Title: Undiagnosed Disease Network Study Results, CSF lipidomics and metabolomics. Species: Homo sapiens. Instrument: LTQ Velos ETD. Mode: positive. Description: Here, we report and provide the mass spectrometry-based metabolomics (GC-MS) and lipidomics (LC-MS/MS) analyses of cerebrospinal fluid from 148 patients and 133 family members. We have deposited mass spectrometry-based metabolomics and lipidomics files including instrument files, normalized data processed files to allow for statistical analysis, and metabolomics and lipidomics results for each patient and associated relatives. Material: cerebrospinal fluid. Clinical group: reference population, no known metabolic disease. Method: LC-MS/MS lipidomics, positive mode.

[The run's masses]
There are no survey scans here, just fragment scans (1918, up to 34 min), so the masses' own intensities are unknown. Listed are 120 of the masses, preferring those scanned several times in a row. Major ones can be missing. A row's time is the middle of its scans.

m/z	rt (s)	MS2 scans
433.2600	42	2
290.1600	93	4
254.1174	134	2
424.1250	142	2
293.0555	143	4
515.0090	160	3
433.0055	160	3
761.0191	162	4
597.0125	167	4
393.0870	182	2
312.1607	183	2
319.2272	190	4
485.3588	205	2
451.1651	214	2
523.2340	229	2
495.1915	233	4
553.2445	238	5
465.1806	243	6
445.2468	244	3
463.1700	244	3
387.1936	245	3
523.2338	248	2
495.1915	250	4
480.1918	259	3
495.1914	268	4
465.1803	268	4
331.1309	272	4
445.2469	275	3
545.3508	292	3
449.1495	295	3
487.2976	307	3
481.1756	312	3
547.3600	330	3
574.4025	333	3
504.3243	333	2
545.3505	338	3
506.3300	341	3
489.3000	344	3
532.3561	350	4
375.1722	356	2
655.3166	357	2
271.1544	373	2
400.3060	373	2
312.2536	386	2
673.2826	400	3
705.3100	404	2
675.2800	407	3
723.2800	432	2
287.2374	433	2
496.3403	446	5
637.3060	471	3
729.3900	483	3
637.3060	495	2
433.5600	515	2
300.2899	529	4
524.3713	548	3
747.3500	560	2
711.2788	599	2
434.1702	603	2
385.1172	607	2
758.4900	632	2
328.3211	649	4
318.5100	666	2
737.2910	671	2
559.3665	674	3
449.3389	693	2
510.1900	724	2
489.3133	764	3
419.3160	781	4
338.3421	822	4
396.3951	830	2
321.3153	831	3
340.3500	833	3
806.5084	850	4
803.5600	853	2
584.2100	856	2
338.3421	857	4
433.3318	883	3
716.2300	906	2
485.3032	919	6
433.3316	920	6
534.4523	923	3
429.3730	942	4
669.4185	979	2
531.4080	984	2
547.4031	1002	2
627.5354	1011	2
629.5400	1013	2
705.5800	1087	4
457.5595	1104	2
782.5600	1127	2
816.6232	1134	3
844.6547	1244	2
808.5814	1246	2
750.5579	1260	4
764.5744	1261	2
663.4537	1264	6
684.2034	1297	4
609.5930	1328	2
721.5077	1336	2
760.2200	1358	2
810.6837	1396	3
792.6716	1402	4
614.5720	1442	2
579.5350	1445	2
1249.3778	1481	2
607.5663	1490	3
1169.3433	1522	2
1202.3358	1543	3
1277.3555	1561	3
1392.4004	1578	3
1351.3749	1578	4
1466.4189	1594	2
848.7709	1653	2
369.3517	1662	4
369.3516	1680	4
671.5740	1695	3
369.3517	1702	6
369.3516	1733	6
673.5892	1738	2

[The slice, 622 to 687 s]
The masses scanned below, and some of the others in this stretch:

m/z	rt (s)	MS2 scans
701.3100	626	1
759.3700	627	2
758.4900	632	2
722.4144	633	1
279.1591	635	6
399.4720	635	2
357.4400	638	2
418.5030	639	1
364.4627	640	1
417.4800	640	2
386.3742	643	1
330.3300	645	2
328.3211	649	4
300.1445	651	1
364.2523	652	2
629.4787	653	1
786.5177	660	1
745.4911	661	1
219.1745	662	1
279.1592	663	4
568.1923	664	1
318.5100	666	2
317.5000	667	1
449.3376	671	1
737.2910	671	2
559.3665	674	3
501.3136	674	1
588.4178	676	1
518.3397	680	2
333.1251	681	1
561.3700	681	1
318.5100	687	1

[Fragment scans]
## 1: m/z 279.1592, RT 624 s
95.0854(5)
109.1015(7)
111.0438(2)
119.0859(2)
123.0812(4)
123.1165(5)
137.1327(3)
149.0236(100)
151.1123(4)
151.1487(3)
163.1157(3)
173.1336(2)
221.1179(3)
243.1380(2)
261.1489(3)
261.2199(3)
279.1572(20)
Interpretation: Level 3: C16H22O4 | [M+H]+ | Dibutyl phthalate or isomer | C(CC)COC(=O)c1ccccc1C(=O)OCCCC.
Peaks: 95.0854: C7H11+ (C9H12O4 lost); 109.1015: C8H13+ (C8H10O4 lost); 119.0859: C9H11+ (C7H12O4 lost); 123.0812: C8H11O+ (C8H12O3 lost); 123.1165: C9H15+ (C7H8O4 lost); 137.1327: C10H17+ (C6H6O4 lost); 149.0236: C8H5O3+ (C8H18O lost); 151.1123: C10H15O+ (C6H8O3 lost); 279.1572: C16H23O4+ (precursor)

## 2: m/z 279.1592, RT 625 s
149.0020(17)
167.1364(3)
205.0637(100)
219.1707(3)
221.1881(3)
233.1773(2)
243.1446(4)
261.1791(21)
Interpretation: Composition C16H23O4+; not identified further. A better scan would help confirm this. Much of the strong signal is not assigned to this ion.

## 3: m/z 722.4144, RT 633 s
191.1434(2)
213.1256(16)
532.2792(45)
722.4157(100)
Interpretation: [M+Na]+ of C42H57N3O6; best candidate, uncertain: Antioxidant TH-1790, Cc1cc(C(C)(C)C)c(O)c(C)c1Cn1c(=O)n(Cc2c(C)cc(C(C)(C)C)c(O)c2C)c(=O)n(Cc2c(C)cc(C(C)(C)C)c(O)c2C)c1=O. Confidence 0.57. Class: Benzene and substituted derivatives.
Candidates for C42H57N3O6 [M+Na]+, with the chance of each: 0.57 Antioxidant TH-1790, Cc1cc(C(C)(C)C)c(O)c(C)c1Cn1c(=O)n(Cc2c(C)cc(C(C)(C)C)c(O)c2C)c(=O)n(Cc2c(C)cc(C(C)(C)C)c(O)c2C)c1=O; 0.04 CCc1cc(Cn2c(=O)n(Cc3cc(CC)c(O)c(C(C)(C)C)c3)c(=O)n(Cc3cc(CC)c(O)c(C(C)(C)C)c3)c2=O)cc(C(C)(C)C)c1O; 0.04 CC(C)c1cc(Cn2c(=O)n(Cc3cc(C(C)C)c(O)c(C(C)C)c3)c(=O)n(Cc3cc(C(C)C)c(O)c(C(C)C)c3)c2=O)cc(C(C)C)c1O; 0.35 none of these
Peaks: 191.1434: C13H19O+; 213.1256: C13H18NaO+; 532.2792: C29H39N3NaO5+ (C13H18O lost); 722.4157: C42H57N3NaO6+ (precursor)

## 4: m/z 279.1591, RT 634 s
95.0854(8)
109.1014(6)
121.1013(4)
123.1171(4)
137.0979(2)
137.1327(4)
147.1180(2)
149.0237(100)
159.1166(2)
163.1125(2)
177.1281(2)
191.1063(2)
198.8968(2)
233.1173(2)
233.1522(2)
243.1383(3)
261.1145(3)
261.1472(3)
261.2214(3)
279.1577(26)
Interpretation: C16H23O4+; most likely C16H22O4 as [M+H]+. No structure assigned. Confidence 0.96.
Peaks: 95.0854: C7H11+ (C9H12O4 lost); 109.1014: C8H13+ (C8H10O4 lost); 123.1171: C9H15+ (C7H8O4 lost); 137.1327: C10H17+ (C6H6O4 lost); 149.0237: C8H5O3+ (C8H18O lost); 279.1577: C16H23O4+ (precursor)

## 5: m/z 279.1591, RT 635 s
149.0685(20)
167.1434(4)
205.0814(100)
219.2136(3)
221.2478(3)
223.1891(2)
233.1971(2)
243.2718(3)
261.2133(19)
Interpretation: Composition C16H23O4+; not identified further. A better scan would help confirm this. Much of the strong signal is not assigned to this ion.

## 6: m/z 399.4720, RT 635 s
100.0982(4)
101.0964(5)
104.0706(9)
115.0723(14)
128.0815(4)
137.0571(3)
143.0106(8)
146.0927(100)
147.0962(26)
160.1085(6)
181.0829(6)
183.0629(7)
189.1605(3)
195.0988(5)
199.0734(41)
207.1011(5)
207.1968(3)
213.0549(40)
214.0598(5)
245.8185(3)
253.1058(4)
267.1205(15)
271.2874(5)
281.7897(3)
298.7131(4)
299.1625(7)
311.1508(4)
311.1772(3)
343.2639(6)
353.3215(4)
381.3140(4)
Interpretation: By mass alone: 160.1085 C6H14N3O2+, 146.0927 C5H12N3O2+, 104.0706 C4H10NO2+.

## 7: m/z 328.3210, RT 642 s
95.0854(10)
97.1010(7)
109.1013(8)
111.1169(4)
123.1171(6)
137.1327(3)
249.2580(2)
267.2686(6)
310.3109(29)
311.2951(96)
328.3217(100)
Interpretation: [M+H]+ of C20H41NO2; probably NAE 18:0, CCCCCCCCCCCCCCCCCC(=O)NCCO or a near isomer. Confidence 0.70.
Peaks: 95.0854: C7H11+; 97.1010: C7H13+; 109.1013: C8H13+; 123.1171: C9H15+; 267.2686: C18H35O+ (C2H7NO lost); 310.3109: C20H40NO+ (H2O lost); 311.2951: C20H39O2+ (NH3 lost); 328.3217: C20H42NO2+ (precursor)

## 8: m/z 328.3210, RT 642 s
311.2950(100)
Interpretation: Composition C20H42NO2+; not identified further. A better scan would help confirm this. Confidence 0.91.
Peaks: 311.2950: C20H39O2+ (NH3 lost)

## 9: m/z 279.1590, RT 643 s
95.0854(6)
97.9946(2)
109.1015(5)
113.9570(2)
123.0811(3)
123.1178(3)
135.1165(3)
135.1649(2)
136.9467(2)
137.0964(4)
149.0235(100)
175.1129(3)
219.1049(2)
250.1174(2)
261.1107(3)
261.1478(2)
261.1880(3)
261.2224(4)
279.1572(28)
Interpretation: [M+H]+ of C16H22O4; a weak lead is Dibutyl phthalate, CCCCOC(=O)c1ccccc1C(=O)OCCCC or something close to it. Confidence 0.50. Class: Benzene and substituted derivatives.
Peaks: 95.0854: C7H11+ (C9H12O4 lost); 109.1015: C8H13+ (C8H10O4 lost); 149.0235: C8H5O3+ (C8H18O lost); 279.1572: C16H23O4+ (precursor)

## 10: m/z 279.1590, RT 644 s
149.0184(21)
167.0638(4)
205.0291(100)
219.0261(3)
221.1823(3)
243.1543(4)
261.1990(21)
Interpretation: Composition C16H23O4+; not identified further. A better scan would help confirm this. Much of the strong signal is not assigned to this ion.

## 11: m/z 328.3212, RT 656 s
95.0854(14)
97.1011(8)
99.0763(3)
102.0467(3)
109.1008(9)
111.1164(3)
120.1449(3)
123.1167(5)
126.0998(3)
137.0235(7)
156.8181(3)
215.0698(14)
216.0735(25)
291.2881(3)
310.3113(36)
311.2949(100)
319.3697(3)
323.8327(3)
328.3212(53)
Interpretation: [M+H]+ of C20H41NO2; probably NAE 18:0, CCCCCCCCCCCCCCCCCC(=O)NCCO or a near isomer. Confidence 0.71.
Peaks: 95.0854: C7H11+; 97.1011: C7H13+; 109.1008: C8H13+; 123.1167: C9H15+; 310.3113: C20H40NO+ (H2O lost); 311.2949: C20H39O2+ (NH3 lost); 328.3212: C20H42NO2+ (precursor)

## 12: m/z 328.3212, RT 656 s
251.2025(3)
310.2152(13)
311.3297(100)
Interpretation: Composition C20H42NO2+; not identified further. Much of the strong signal is not assigned to this ion.

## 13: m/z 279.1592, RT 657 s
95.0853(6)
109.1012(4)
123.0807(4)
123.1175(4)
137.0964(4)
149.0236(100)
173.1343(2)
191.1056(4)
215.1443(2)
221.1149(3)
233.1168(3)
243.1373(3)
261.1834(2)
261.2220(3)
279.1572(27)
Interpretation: [M+H]+ of C16H22O4; a weak lead is Dibutyl phthalate, CCCCOC(=O)c1ccccc1C(=O)OCCCC or something close to it. Confidence 0.50.
Peaks: 95.0853: C7H11+ (C9H12O4 lost); 137.0964: C9H13O+ (C7H10O3 lost); 149.0236: C8H5O3+ (C8H18O lost); 279.1572: C16H23O4+ (precursor)

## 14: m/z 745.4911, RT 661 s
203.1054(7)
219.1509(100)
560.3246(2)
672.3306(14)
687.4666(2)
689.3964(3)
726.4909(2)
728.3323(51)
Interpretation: Best ion formula, uncertain: C44H65N4O6+. Another ion of the same compound would help confirm this.

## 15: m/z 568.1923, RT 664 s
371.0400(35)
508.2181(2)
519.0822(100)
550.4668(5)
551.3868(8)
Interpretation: Likely siloxane background ion. A better scan would help confirm this. Confidence 0.93.

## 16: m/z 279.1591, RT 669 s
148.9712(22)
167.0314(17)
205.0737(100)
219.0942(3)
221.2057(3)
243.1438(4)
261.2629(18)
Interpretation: Composition C16H23O4+; not identified further. A better scan would help confirm this. Much of the strong signal is not assigned to this ion.

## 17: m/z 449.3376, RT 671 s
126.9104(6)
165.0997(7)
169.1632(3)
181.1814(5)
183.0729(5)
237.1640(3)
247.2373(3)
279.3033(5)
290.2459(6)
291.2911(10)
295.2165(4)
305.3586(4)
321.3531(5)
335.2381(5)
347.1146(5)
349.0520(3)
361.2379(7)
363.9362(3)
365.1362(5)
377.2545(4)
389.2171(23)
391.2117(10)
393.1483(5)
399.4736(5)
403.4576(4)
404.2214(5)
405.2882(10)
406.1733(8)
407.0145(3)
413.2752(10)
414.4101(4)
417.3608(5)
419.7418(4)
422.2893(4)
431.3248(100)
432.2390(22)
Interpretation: Best ion formula, uncertain: C26H45N2O4+. A better scan would help confirm this.

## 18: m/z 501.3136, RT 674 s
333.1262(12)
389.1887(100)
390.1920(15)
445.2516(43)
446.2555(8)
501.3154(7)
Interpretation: C30H46O4P+; most likely C30H45O4P as [M+H]+. No structure assigned. Confidence 0.77.
Candidates for C30H45O4P [M+H]+, with the chance of each: 0.22 CC1c2cc(C(C)(C)C)cc(C(C)(C)C)c2OP(=O)(O)Oc2c1cc(C(C)(C)C)cc2C(C)(C)C; 0.06 Cc1c(C(C)(C)C)cc(C(C)(C)C)c2c1-c1c(C)c(C(C)(C)C)cc(C(C)(C)C)c1OP(=O)(O)O2; 0.04 CC(C)(C)c1cc2c(c(C(C)(C)C)c1)OP(=O)(O)Oc1c(cc(C(C)(C)C)cc1C(C)(C)C)CC2; 0.68 none of these
Peaks: 333.1262: C18H22O4P+ (C12H24 lost); 389.1887: C22H30O4P+ (C8H16 lost); 445.2516: C26H38O4P+ (C4H8 lost); 501.3154: C30H46O4P+ (precursor)

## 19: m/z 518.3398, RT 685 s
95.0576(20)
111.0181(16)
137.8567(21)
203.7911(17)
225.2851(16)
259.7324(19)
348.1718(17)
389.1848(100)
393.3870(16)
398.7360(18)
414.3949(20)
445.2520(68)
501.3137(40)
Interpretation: Best ion formula, uncertain: C30H49NO4P+. Another ion of the same compound would help confirm this.

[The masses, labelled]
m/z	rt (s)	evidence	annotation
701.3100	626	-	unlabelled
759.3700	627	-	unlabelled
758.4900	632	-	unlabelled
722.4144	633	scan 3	tentatively Antioxidant TH-1790, C42H57N3O6 [M+Na]+, usually a lab contaminant
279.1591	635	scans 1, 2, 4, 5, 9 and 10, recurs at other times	tentatively Dibutyl phthalate or an isomer, C16H22O4 [M+H]+, usually a lab contaminant (perhaps background, or a peak's tail)
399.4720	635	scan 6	unlabelled
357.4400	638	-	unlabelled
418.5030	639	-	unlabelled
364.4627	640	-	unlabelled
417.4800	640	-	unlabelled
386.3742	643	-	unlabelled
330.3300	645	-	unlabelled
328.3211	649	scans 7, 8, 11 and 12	likely NAE 18:0 or an isomer, C20H41NO2 [M+H]+
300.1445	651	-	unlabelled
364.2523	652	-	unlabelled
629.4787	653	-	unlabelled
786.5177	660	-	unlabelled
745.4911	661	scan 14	tentatively C44H65N4O6+
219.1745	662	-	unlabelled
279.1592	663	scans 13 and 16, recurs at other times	tentatively Dibutyl phthalate or an isomer, C16H22O4 [M+H]+, usually a lab contaminant (perhaps background, or a peak's tail)
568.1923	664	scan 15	probably a siloxane background ion
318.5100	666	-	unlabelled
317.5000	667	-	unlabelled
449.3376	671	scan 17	tentatively C26H45N2O4+
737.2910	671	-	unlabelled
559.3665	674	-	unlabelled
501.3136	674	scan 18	probably C30H45O4P [M+H]+
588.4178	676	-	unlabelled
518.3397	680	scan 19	tentatively C30H49NO4P+
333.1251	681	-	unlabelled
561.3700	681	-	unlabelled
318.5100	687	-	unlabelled